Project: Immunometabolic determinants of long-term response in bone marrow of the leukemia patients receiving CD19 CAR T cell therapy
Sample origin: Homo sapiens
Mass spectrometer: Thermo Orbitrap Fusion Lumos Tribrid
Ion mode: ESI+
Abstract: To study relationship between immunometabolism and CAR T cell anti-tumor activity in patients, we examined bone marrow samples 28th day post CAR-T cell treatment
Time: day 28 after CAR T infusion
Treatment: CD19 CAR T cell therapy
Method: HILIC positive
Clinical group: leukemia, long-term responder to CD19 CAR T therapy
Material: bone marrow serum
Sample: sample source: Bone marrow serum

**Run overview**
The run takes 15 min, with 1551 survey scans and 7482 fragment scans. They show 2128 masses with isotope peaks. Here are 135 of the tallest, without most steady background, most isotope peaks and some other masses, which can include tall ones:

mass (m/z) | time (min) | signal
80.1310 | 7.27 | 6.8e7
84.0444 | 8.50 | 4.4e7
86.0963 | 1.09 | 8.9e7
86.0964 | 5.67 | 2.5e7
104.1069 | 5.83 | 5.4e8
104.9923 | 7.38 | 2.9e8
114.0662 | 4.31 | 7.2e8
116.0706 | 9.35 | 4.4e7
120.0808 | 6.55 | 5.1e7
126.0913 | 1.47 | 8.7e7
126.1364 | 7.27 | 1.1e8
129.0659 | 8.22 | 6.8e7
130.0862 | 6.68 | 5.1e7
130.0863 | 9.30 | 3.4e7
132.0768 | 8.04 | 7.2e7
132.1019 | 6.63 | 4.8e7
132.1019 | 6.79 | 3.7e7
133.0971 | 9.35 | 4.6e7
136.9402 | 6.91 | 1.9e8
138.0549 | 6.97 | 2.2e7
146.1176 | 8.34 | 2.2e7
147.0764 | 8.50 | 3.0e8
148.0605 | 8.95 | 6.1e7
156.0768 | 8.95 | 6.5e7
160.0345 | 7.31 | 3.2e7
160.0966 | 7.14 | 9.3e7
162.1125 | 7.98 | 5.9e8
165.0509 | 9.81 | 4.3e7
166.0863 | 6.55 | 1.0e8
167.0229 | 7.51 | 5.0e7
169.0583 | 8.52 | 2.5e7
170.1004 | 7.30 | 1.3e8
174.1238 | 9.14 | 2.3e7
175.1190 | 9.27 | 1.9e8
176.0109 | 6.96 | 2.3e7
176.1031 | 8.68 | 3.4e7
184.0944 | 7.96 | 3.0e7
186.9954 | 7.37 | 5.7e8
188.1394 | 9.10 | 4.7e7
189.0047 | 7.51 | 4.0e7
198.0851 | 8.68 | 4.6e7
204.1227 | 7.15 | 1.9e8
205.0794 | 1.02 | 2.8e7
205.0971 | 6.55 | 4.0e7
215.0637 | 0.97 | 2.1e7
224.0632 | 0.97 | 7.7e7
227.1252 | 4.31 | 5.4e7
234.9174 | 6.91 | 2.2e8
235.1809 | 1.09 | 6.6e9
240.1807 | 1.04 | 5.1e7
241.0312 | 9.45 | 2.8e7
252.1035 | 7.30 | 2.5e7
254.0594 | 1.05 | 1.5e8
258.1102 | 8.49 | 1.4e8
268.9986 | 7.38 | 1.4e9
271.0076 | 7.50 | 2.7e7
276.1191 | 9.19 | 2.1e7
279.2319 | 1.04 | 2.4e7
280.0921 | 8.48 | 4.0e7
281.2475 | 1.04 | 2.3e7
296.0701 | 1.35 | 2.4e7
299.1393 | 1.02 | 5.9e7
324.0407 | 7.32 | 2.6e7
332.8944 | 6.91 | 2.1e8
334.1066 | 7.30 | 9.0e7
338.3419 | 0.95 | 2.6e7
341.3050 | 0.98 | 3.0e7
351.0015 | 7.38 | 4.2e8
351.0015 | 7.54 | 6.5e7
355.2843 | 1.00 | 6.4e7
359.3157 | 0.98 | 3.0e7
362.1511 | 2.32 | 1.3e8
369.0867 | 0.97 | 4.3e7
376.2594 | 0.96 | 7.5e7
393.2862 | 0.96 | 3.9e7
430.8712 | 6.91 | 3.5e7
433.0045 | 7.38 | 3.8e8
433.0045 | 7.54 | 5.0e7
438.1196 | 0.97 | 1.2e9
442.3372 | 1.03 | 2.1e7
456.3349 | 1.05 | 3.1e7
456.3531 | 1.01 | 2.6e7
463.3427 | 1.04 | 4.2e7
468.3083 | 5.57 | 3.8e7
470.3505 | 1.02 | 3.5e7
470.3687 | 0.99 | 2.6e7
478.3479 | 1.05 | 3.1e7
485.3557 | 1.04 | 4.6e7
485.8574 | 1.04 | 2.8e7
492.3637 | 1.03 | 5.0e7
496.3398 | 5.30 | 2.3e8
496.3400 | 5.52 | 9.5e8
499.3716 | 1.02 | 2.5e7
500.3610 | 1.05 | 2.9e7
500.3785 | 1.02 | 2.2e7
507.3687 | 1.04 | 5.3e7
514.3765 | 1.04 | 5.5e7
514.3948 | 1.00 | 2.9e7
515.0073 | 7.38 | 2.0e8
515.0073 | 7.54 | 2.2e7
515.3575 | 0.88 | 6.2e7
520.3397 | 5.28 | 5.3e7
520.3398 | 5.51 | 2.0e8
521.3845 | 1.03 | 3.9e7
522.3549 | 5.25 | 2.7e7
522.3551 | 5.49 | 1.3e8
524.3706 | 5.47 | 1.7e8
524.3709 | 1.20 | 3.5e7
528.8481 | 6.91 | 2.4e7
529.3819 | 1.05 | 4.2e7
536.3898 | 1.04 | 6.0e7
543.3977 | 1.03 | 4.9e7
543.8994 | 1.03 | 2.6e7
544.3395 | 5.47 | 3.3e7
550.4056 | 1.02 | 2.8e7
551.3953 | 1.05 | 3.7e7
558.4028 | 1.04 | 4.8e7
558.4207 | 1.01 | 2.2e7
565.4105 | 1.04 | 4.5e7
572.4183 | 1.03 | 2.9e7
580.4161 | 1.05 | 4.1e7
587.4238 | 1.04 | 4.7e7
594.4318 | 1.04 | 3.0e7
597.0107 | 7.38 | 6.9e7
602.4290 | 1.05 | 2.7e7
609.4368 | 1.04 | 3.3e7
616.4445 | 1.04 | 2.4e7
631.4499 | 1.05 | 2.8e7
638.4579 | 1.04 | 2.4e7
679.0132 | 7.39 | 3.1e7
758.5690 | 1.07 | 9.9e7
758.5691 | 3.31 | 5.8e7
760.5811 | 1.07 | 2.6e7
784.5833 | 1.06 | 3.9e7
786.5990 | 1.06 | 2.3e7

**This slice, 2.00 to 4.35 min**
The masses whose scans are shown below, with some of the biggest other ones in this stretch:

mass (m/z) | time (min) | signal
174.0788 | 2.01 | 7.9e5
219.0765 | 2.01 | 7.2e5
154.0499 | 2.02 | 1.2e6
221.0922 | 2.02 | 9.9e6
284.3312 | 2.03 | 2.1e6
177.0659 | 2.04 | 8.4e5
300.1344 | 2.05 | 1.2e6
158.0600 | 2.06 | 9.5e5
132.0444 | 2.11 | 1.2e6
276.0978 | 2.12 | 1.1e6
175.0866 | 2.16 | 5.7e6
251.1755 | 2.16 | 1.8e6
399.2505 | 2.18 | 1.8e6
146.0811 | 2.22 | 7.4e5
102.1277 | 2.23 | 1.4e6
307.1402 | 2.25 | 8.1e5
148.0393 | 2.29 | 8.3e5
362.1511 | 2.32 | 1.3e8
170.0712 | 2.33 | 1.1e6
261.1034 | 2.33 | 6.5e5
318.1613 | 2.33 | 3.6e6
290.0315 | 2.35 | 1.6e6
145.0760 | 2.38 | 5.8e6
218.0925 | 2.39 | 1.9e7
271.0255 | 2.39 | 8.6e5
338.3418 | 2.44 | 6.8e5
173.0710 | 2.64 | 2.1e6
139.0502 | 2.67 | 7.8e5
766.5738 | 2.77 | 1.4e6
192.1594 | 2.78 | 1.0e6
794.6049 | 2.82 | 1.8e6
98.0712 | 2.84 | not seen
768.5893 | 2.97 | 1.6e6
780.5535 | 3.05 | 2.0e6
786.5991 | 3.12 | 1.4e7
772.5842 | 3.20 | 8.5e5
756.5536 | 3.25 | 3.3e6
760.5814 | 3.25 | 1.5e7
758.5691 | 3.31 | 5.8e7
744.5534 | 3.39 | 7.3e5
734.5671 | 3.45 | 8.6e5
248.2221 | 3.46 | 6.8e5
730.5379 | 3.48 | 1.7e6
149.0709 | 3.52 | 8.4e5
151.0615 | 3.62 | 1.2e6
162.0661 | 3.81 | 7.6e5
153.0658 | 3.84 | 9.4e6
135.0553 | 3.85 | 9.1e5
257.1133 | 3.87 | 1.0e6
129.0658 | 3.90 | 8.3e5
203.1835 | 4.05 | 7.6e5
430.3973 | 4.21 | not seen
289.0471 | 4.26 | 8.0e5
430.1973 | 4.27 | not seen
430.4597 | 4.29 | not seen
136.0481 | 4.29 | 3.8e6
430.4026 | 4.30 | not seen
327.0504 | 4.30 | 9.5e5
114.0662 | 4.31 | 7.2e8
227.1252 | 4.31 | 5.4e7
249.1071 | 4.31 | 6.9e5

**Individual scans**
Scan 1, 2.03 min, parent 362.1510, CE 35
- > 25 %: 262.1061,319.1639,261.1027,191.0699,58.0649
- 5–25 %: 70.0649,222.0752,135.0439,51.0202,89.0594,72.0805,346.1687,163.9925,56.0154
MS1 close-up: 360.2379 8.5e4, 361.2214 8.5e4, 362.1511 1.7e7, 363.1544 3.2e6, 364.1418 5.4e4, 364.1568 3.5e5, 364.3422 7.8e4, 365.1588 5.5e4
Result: Tentatively Levofloxacin, CC1COc2c(N3CCN(C)CC3)c(F)cc3c(=O)c(C(=O)O)cn1c23 (C18H20FN3O4, [M+H]+). (p = 0.55). Class: Quinolines and derivatives.
Possible structures for C18H20FN3O4 [M+H]+ (probability): Levofloxacin, CC1COc2c(N3CCN(C)CC3)c(F)cc3c(=O)c(C(=O)O)cn1c23 0.55; CC1COc2c(N3CCN(C)CC3)c(F)cn3c(=O)c(C(=O)O)cc1c23 0.03; not listed 0.42
Assigned peaks: m/z 262.1061 C14H16NO4+ (loss of C4H5FN2); m/z 261.1027 C14H14FN2O2+ (loss of C4H7NO2); m/z 222.0752 C11H12NO4+ (loss of C7H9FN2); m/z 72.0805 C4H10N+; m/z 70.0649 C4H8N+; m/z 58.0649 C3H8N+

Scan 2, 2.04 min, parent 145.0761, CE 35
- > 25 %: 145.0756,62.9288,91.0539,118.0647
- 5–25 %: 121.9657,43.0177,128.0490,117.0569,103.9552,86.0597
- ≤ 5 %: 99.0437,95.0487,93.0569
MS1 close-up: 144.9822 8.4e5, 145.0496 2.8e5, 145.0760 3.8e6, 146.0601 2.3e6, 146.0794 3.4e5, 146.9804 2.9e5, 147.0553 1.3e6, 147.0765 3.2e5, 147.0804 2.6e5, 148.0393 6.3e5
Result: Likely formula C9H8N2 ([M+H]+, ion C9H9N2+).

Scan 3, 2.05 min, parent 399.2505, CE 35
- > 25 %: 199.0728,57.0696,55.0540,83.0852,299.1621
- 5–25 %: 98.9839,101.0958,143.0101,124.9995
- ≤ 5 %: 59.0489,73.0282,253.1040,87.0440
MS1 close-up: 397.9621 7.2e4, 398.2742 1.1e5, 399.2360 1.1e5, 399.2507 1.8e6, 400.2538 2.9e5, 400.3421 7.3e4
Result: Tentatively Tri(butoxyethyl)phosphate, CCCCOCCOP(=O)(OCCOCCCC)OCCOCCCC (C18H39O7P, [M+H]+). (p = 0.55). Class: Organic phosphoric acids and derivatives.
Possible structures for C18H39O7P [M+H]+ (probability): Tri(butoxyethyl)phosphate, CCCCOCCOP(=O)(OCCOCCCC)OCCOCCCC 0.55; not listed 0.45
Assigned peaks: m/z 199.0728 C6H16O5P+; m/z 143.0101 C2H8O5P+; m/z 124.9995 C2H6O4P+; m/z 101.0958 C6H13O+; m/z 98.9839 H4O4P+; m/z 83.0852 C6H11+; m/z 59.0489 C3H7O+; m/z 57.0696 C4H9+; m/z 55.0540 C4H7+

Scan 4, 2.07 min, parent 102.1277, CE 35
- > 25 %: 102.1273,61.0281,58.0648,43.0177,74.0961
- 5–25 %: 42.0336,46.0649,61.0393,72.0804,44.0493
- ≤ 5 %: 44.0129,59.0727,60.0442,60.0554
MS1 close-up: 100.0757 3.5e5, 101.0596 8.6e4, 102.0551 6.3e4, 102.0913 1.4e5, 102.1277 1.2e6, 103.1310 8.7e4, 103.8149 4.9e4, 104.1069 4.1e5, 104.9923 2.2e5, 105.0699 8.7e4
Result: Ion formula C6H16N+; adduct and structure open.

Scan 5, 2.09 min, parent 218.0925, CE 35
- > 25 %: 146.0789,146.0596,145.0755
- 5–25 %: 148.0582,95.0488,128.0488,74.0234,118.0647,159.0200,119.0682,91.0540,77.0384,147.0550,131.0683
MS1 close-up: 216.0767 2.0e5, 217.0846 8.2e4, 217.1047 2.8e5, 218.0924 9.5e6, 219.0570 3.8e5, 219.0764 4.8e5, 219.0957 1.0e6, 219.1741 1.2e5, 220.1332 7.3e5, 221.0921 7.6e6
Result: Ion formula C11H12N3O2+; adduct and structure open. A better scan would help confirm this. Much of the strong signal is not assigned to this ion.

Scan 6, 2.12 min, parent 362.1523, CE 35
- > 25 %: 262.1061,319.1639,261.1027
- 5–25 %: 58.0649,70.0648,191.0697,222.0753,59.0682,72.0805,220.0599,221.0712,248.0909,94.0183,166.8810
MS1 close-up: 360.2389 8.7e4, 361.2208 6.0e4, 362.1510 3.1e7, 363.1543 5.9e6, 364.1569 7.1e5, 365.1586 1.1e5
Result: Tentatively Levofloxacin, CC1COc2c(N3CCN(C)CC3)c(F)cc3c(=O)c(C(=O)O)cn1c23 (C18H20FN3O4, [M+H]+). (p = 0.56). Class: Quinolines and derivatives.
Possible structures for C18H20FN3O4 [M+H]+ (probability): Levofloxacin, CC1COc2c(N3CCN(C)CC3)c(F)cc3c(=O)c(C(=O)O)cn1c23 0.56; CC1COc2c(N3CCN(C)CC3)c(F)cn3c(=O)c(C(=O)O)cc1c23 0.03; not listed 0.41
Assigned peaks: m/z 262.1061 C14H16NO4+ (loss of C4H5FN2); m/z 261.1027 C14H14FN2O2+ (loss of C4H7NO2); m/z 248.0909 C13H14NO4+ (loss of C5H7FN2); m/z 222.0753 C11H12NO4+ (loss of C7H9FN2); m/z 221.0712 C11H10FN2O2+ (loss of C7H11NO2); m/z 220.0599 C11H10NO4+ (loss of C7H11FN2); m/z 191.0697 C11H11O3+ (loss of C7H10FN3O); m/z 72.0805 C4H10N+; m/z 70.0648 C4H8N+; m/z 58.0649 C3H8N+

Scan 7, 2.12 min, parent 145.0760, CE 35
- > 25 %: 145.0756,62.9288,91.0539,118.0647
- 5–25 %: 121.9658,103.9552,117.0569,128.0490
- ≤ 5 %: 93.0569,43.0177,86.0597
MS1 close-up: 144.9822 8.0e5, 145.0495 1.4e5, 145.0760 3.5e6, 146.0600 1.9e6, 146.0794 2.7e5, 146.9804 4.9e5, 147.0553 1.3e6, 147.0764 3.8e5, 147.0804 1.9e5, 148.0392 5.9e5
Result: Elutes with scan 5, which has this ion among its fragments, so it may be a piece formed before the scan. From this scan alone: Likely formula C9H8N2 ([M+H]+, ion C9H9N2+). (p = 0.99).
Possible structures for C9H8N2 [M+H]+ (probability): 3-Aminoquinoline, Nc1cnc2ccccc2c1 0.25; 5-aminoisoquinoline, Nc1cccc2cnccc12 0.06; not listed 0.69
Assigned peaks: m/z 145.0756 C9H9N2+ precursor; m/z 128.0490 C9H6N+ (loss of NH3); m/z 118.0647 C8H8N+ (loss of HCN); m/z 117.0569 C8H7N+•; m/z 91.0539 C7H7+ (loss of C2H2N2)

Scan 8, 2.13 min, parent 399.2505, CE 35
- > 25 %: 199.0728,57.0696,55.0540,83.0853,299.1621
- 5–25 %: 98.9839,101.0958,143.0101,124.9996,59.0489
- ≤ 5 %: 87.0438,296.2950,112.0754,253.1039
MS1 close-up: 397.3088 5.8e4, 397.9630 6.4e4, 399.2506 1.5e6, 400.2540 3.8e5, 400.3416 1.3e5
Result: Tentatively Tri(butoxyethyl)phosphate, CCCCOCCOP(=O)(OCCOCCCC)OCCOCCCC (C18H39O7P, [M+H]+). (p = 0.54). Class: Organic phosphoric acids and derivatives.
Possible structures for C18H39O7P [M+H]+ (probability): Tri(butoxyethyl)phosphate, CCCCOCCOP(=O)(OCCOCCCC)OCCOCCCC 0.54; not listed 0.46
Assigned peaks: m/z 199.0728 C6H16O5P+; m/z 143.0101 C2H8O5P+; m/z 124.9996 C2H6O4P+; m/z 101.0958 C6H13O+; m/z 98.9839 H4O4P+; m/z 83.0853 C6H11+; m/z 59.0489 C3H7O+; m/z 57.0696 C4H9+; m/z 55.0540 C4H7+

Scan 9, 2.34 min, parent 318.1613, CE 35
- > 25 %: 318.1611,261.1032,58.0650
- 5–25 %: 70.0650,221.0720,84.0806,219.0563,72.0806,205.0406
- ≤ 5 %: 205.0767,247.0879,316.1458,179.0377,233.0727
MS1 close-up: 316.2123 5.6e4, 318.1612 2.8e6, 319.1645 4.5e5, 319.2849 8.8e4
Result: Ion formula C17H21FN3O2+; adduct and structure open. (p = 0.99). Class: Quinolines and derivatives. May be an in-source fragment.
Assigned peaks: m/z 318.1611 C17H21FN3O2+ precursor; m/z 261.1032 C14H14FN2O2+ (loss of C3H7N); m/z 221.0720 C11H10FN2O2+ (loss of C6H11N); m/z 219.0563 C11H8FN2O2+ (loss of C6H13N); m/z 205.0767 C11H10FN2O+ (loss of C6H11NO); m/z 205.0406 C10H6FN2O2+ (loss of C7H15N); m/z 84.0806 C5H10N+; m/z 72.0806 C4H10N+; m/z 70.0650 C4H8N+; m/z 58.0650 C3H8N+

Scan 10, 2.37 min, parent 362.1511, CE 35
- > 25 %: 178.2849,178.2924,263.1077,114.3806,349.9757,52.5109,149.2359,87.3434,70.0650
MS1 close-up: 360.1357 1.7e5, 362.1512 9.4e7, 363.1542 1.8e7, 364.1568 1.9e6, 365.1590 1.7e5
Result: Ion formula probably C18H21FN3O4+. Much of the strong signal is not assigned to this ion.

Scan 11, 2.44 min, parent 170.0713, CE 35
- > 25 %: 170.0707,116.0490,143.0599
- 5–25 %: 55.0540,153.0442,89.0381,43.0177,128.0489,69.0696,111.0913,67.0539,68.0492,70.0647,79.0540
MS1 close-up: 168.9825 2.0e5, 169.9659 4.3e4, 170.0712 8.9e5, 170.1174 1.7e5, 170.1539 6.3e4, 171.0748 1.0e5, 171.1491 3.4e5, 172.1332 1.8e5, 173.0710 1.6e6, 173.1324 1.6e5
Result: Likely formula C10H7N3 ([M+H]+, ion C10H8N3+). (p = 0.85).
Possible structures for C10H7N3 [M+H]+ (probability): 4H-pyrrolo[2,3-b]indol-2-imine, N=C1C=c2c([nH]c3ccccc23)=N1 0.10; not listed 0.90
Assigned peaks: m/z 170.0707 C10H8N3+ precursor; m/z 143.0599 C9H7N2+ (loss of HCN); m/z 128.0489 C9H6N+ (loss of CH2N2); m/z 116.0490 C8H6N+ (loss of C2H2N2); m/z 89.0381 C7H5+ (loss of C3H3N3)

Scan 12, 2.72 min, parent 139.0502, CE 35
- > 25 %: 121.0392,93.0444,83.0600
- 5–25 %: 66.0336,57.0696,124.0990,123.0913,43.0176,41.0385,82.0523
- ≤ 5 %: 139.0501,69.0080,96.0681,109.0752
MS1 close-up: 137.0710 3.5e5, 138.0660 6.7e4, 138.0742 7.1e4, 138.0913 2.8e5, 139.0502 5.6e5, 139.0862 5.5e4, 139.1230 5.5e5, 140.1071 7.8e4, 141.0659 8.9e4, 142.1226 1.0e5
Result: Tentatively Urocanic acid, O=C(O)C=Cc1cnc[nH]1 (C6H6N2O2, [M+H]+). (p = 0.53) The spectrum may be mixed.
Possible structures for C6H6N2O2 [M+H]+ (probability): Urocanic acid, O=C(O)C=Cc1cnc[nH]1 0.53; 2-aminonicotinic acid, Nc1ncccc1C(=O)O 0.09; not listed 0.38
Assigned peaks: m/z 139.0501 C6H7N2O2+ precursor; m/z 121.0392 C6H5N2O+ (loss of H2O); m/z 93.0444 C5H5N2+ (loss of CH2O2); m/z 83.0600 C4H7N2+ (loss of C2O2); m/z 69.0080 C2HN2O+ (loss of C4H6O); m/z 66.0336 C4H4N+ (loss of C2H3NO2); m/z 43.0176 C2H3O+ (loss of C4H4N2O); m/z 41.0385 C3H5+ (loss of C3H2N2O2)

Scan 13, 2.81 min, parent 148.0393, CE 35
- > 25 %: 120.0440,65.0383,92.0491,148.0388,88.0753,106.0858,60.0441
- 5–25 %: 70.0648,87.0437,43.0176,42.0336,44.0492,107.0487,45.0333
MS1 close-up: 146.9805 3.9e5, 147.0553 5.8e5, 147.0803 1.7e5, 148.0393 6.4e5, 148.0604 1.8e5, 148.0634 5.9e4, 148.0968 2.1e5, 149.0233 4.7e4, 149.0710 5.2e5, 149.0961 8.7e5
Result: Ion formula C8H6NO2+; adduct and structure open. (p = 0.99).
Assigned peaks: m/z 148.0388 C8H6NO2+ precursor; m/z 120.0440 C7H6NO+ (loss of CO); m/z 92.0491 C6H6N+ (loss of C2O2); m/z 65.0383 C5H5+ (loss of C3HNO2); m/z 43.0176 C2H3O+ (loss of C6H3NO)

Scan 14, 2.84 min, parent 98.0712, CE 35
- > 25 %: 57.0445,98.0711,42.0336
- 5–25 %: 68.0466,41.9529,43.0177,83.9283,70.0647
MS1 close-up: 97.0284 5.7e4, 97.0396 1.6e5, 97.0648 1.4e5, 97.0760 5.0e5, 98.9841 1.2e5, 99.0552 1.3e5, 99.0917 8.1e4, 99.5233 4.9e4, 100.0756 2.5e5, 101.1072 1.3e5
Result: Ion formula C4H8N3+; adduct and structure open. (p = 1.00).
Assigned peaks: m/z 98.0711 C4H8N3+ precursor; m/z 57.0445 C2H5N2+ (loss of C2H3N); m/z 42.0336 C2H4N+ (loss of C2H4N2)

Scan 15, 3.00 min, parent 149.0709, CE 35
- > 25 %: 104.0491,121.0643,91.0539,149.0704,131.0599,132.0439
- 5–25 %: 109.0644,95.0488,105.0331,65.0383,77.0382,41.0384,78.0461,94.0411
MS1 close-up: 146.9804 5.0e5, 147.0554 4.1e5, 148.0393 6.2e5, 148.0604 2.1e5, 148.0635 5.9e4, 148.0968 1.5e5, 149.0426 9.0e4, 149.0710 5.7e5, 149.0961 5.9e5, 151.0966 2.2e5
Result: Ion formula C8H9N2O+; adduct and structure open. (p = 0.99).
Assigned peaks: m/z 149.0704 C8H9N2O+ precursor; m/z 132.0439 C8H6NO+ (loss of NH3); m/z 131.0599 C8H7N2+ (loss of H2O); m/z 109.0644 C7H9O+ (loss of CN2); m/z 105.0331 C7H5O+ (loss of CH4N2); m/z 104.0491 C7H6N+ (loss of CH3NO); m/z 95.0488 C6H7O+ (loss of C2H2N2); m/z 91.0539 C7H7+ (loss of CH2N2O); m/z 77.0382 C6H5+ (loss of C2H4N2O); m/z 65.0383 C5H5+ (loss of C3H4N2O); m/z 41.0384 C3H5+ (loss of C5H4N2O)

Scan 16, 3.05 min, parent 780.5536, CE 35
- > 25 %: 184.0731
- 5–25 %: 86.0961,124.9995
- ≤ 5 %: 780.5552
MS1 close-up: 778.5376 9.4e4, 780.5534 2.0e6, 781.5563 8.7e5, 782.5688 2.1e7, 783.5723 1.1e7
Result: Ion formula probably C42H80NNaO8P+. Another ion of the same compound would help confirm this. (p = 0.90).
Assigned peaks: m/z 780.5552 C42H80NNaO8P+ precursor; m/z 86.0961 C5H12N+

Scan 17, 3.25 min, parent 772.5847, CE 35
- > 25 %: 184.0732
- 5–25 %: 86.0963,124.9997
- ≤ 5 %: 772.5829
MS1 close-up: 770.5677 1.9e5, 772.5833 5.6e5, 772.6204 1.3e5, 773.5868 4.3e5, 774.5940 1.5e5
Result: Likely formula C43H82NO8P ([M+H]+, ion C43H83NO8P+). (p = 0.99). Class: Glycerophospholipids.
Assigned peaks: m/z 772.5829 C43H83NO8P+ precursor; m/z 184.0732 C5H15NO4P+; m/z 124.9997 C2H6O4P+; m/z 86.0963 C5H12N+

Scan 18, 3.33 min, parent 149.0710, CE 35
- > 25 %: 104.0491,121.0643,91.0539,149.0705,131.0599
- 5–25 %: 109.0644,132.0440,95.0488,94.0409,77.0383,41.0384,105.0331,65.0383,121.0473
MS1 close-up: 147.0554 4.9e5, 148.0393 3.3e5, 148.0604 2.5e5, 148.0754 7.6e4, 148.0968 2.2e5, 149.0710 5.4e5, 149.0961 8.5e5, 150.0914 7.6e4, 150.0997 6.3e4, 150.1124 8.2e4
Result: Ion formula C8H9N2O+; adduct and structure open. (p = 0.99).
Assigned peaks: m/z 149.0705 C8H9N2O+ precursor; m/z 132.0440 C8H6NO+ (loss of NH3); m/z 131.0599 C8H7N2+ (loss of H2O); m/z 109.0644 C7H9O+ (loss of CN2); m/z 105.0331 C7H5O+ (loss of CH4N2); m/z 104.0491 C7H6N+ (loss of CH3NO); m/z 95.0488 C6H7O+ (loss of C2H2N2); m/z 94.0409 C6H6O+•; m/z 91.0539 C7H7+ (loss of CH2N2O); m/z 77.0383 C6H5+ (loss of C2H4N2O); m/z 65.0383 C5H5+ (loss of C3H4N2O); m/z 41.0384 C3H5+ (loss of C5H4N2O)

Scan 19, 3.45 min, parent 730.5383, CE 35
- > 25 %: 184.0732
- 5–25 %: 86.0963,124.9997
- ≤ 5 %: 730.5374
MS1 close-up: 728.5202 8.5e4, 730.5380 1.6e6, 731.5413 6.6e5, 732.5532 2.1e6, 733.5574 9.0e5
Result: Ion formula C40H77NO8P+; adduct and structure open. (p = 1.00). Class: Glycerophospholipids.
Assigned peaks: m/z 730.5374 C40H77NO8P+ precursor; m/z 184.0732 C5H15NO4P+; m/z 124.9997 C2H6O4P+; m/z 86.0963 C5H12N+

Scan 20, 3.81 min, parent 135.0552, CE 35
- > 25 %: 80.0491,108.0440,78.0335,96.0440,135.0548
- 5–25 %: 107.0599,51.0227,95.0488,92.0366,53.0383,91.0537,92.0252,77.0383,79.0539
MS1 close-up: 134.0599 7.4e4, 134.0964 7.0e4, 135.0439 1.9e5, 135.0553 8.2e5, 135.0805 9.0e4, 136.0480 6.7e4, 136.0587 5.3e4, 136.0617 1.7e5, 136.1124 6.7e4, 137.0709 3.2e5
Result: Ion formula C7H7N2O+; adduct and structure open. (p = 1.00).
Assigned peaks: m/z 135.0548 C7H7N2O+ precursor; m/z 108.0440 C6H6NO+ (loss of HCN); m/z 107.0599 C6H7N2+ (loss of CO); m/z 96.0440 C5H6NO+ (loss of C2HN); m/z 95.0488 C6H7O+ (loss of CN2); m/z 92.0366 C5H4N2+•; m/z 92.0252 C6H4O+•; m/z 80.0491 C5H6N+ (loss of C2HNO); m/z 79.0539 C6H7+ (loss of CN2O); m/z 78.0335 C5H4N+ (loss of C2H3NO); m/z 77.0383 C6H5+ (loss of CH2N2O); m/z 53.0383 C4H5+ (loss of C3H2N2O); m/z 51.0227 C4H3+ (loss of C3H4N2O)

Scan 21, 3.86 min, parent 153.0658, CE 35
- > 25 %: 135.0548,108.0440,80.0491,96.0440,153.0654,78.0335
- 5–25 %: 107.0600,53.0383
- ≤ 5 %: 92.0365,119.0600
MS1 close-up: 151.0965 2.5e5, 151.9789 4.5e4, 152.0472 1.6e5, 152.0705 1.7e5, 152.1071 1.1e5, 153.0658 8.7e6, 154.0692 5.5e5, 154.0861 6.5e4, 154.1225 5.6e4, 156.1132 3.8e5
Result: Likely formula C7H8N2O2 ([M+H]+, ion C7H9N2O2+). (p = 0.98).
Possible structures for C7H8N2O2 [M+H]+ (probability): 2-(methylamino)pyridine-3-carboxylic acid, CNc1ncccc1C(=O)O 0.57; not listed 0.43
Assigned peaks: m/z 153.0654 C7H9N2O2+ precursor; m/z 135.0548 C7H7N2O+ (loss of H2O); m/z 108.0440 C6H6NO+ (loss of CH3NO); m/z 107.0600 C6H7N2+ (loss of CH2O2); m/z 96.0440 C5H6NO+ (loss of C2H3NO); m/z 80.0491 C5H6N+ (loss of C2H3NO2); m/z 78.0335 C5H4N+ (loss of C2H5NO2); m/z 53.0383 C4H5+ (loss of C3H4N2O2)

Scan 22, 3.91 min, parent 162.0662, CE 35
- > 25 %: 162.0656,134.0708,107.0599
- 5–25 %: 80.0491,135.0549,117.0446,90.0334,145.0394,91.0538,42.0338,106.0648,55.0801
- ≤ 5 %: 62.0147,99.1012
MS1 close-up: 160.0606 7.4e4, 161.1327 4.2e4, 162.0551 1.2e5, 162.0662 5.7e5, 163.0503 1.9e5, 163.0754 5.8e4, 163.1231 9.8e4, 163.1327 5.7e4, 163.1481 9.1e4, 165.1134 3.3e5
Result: Likely formula C8H7N3O ([M+H]+, ion C8H8N3O+). (p = 0.96).
Assigned peaks: m/z 162.0656 C8H8N3O+ precursor; m/z 145.0394 C8H5N2O+ (loss of NH3); m/z 135.0549 C7H7N2O+ (loss of HCN); m/z 134.0708 C7H8N3+ (loss of CO); m/z 117.0446 C7H5N2+ (loss of CH3NO); m/z 107.0599 C6H7N2+ (loss of C2HNO); m/z 106.0648 C7H8N+ (loss of CN2O); m/z 91.0538 C7H7+ (loss of CHN3O); m/z 90.0334 C6H4N+ (loss of C2H4N2O); m/z 80.0491 C5H6N+ (loss of C3H2N2O); m/z 42.0338 C2H4N+ (loss of C6H4N2O)

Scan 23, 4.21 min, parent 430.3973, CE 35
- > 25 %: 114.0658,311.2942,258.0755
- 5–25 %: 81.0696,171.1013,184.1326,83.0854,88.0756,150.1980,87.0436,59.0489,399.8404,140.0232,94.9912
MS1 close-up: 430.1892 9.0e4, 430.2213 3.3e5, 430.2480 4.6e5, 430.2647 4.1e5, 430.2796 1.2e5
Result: Fragments with one fitting formula: 171.1013 C9H15O3+, 114.0658 C4H8N3O+, 88.0756 C4H10NO+, 87.0436 C4H7O2+, 83.0854 C6H11+, 81.0696 C6H9+, 59.0489 C3H7O+.

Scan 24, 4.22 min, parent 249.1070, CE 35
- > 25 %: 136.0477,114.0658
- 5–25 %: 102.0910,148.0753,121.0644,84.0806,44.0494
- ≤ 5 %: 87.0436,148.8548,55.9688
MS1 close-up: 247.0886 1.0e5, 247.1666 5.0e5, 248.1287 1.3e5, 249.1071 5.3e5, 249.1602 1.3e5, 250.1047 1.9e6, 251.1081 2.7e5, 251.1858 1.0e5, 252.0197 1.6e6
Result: Ion formula C8H14N6NaO2+; adduct and structure open. Another ion of the same compound would help confirm this. (p = 0.94).
Assigned peaks: m/z 136.0477 C4H7N3NaO+ (loss of C4H7N3O); m/z 114.0658 C4H8N3O+ (loss of C4H6N3NaO); m/z 102.0910 C5H12NO+ (loss of C3H2N5NaO); m/z 84.0806 C5H10N+ (loss of C3H4N5NaO2); m/z 44.0494 C2H6N+

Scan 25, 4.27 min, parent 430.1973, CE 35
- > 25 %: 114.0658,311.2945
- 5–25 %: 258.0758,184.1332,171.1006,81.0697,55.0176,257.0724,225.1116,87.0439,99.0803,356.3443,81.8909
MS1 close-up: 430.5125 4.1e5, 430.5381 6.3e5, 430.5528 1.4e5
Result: Fragments with one fitting formula: 171.1006 C9H15O3+, 114.0658 C4H8N3O+, 99.0803 C6H11O+, 87.0439 C4H7O2+, 81.0697 C6H9+, 55.0176 C3H3O+.

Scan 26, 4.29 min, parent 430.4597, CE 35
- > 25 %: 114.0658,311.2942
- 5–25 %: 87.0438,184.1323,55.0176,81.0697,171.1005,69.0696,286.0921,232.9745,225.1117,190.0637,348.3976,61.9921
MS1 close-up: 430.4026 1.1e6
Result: Fragments with one fitting formula: 171.1005 C9H15O3+, 114.0658 C4H8N3O+, 87.0438 C4H7O2+, 81.0697 C6H9+, 69.0696 C5H9+, 55.0176 C3H3O+.

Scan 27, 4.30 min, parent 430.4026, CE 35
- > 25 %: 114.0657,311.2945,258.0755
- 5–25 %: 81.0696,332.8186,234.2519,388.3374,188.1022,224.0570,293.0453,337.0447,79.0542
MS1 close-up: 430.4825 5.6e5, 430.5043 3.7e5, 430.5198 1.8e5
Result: Fragments with one fitting formula: 114.0657 C4H8N3O+, 81.0696 C6H9+, 79.0542 C6H7+.

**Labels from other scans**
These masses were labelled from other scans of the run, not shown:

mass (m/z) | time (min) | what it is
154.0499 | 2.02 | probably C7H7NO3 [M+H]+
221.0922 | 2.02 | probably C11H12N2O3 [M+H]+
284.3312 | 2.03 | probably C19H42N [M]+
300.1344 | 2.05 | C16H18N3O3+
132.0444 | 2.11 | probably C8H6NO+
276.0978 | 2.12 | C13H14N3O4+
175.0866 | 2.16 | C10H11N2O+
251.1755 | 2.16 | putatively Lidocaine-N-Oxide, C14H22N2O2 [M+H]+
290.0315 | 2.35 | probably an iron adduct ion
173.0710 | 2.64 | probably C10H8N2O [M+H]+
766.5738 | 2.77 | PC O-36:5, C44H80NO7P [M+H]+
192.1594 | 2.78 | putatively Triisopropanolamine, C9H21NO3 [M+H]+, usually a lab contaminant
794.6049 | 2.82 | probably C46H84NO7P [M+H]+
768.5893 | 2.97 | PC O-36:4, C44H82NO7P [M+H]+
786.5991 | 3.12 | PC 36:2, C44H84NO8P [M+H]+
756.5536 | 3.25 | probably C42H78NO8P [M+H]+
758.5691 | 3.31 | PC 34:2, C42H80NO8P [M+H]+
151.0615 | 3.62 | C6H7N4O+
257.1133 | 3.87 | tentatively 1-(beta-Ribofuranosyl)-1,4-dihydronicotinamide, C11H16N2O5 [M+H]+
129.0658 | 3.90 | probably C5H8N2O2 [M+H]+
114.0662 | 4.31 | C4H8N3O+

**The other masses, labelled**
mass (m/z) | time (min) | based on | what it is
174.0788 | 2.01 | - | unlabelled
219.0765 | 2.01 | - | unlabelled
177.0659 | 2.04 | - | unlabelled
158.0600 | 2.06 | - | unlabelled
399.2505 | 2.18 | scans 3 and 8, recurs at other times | tentatively Tri(butoxyethyl)phosphate, C18H39O7P [M+H]+, usually a lab contaminant (perhaps background, or a peak's tail)
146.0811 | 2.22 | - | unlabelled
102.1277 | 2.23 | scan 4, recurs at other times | probably C6H16N+ (perhaps background, or a peak's tail)
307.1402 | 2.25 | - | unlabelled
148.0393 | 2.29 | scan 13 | C8H6NO2+
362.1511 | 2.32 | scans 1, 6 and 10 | tentatively Levofloxacin, C18H20FN3O4 [M+H]+
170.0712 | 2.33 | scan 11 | probably C10H7N3 [M+H]+
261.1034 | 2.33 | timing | probably an in-source fragment of the molecule that gives 362.1511 (tentatively Levofloxacin)
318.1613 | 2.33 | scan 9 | C17H21FN3O2+
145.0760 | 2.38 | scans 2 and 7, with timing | C9H9N2+, probably an in-source fragment of the molecule that gives 218.0925 (C11H12N3O2+)
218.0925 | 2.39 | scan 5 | probably C11H12N3O2+ (the spectrum may be mixed)
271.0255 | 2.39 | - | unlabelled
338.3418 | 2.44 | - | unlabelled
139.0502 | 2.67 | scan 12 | tentatively Urocanic acid, C6H6N2O2 [M+H]+ (the spectrum may be mixed)
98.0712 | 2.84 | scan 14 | C4H8N3+ (not in the survey scan, so doubtful)
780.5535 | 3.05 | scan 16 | tentatively C42H80NNaO8P+
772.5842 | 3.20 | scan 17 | probably C43H82NO8P [M+H]+
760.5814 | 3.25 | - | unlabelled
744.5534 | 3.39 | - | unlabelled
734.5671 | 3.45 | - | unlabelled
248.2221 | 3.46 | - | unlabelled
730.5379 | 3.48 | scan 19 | C40H77NO8P+
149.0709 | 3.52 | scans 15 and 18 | C8H9N2O+
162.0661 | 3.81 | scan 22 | probably C8H7N3O [M+H]+
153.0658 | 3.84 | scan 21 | probably C7H8N2O2 [M+H]+
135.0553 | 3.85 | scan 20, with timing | probably [M+H-H2O]+ of the molecule that gives 153.0658 (C7H8N2O2)
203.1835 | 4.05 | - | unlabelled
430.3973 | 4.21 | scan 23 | unlabelled
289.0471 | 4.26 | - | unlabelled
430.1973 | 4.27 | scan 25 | unlabelled
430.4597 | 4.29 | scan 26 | unlabelled
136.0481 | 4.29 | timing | probably [M+Na]+ of the molecule that gives 114.0662 (C4H7N3O)
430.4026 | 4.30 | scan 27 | unlabelled
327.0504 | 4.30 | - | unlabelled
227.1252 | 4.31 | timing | probably [2M+H]+ of the molecule that gives 114.0662 (C4H7N3O)
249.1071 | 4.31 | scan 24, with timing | probably [2M+Na]+ of the molecule that gives 114.0662 (C4H7N3O)

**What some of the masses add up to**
- At 2.32 min, 2 masses probably come from one molecule, tentatively Levofloxacin (C18H20FN3O4): 362.1511 [M+H]+ and 261.1034 fragment.
- At 3.84 min, 2 masses probably come from one molecule, C7H8N2O2: 153.0658 [M+H]+ and 135.0553 [M+H-H2O]+.
- At 4.31 min, 4 masses probably come from one molecule, C4H7N3O: 114.0662 [M+H]+, 136.0481 [M+Na]+, 227.1252 [2M+H]+ and 249.1071 [2M+Na]+.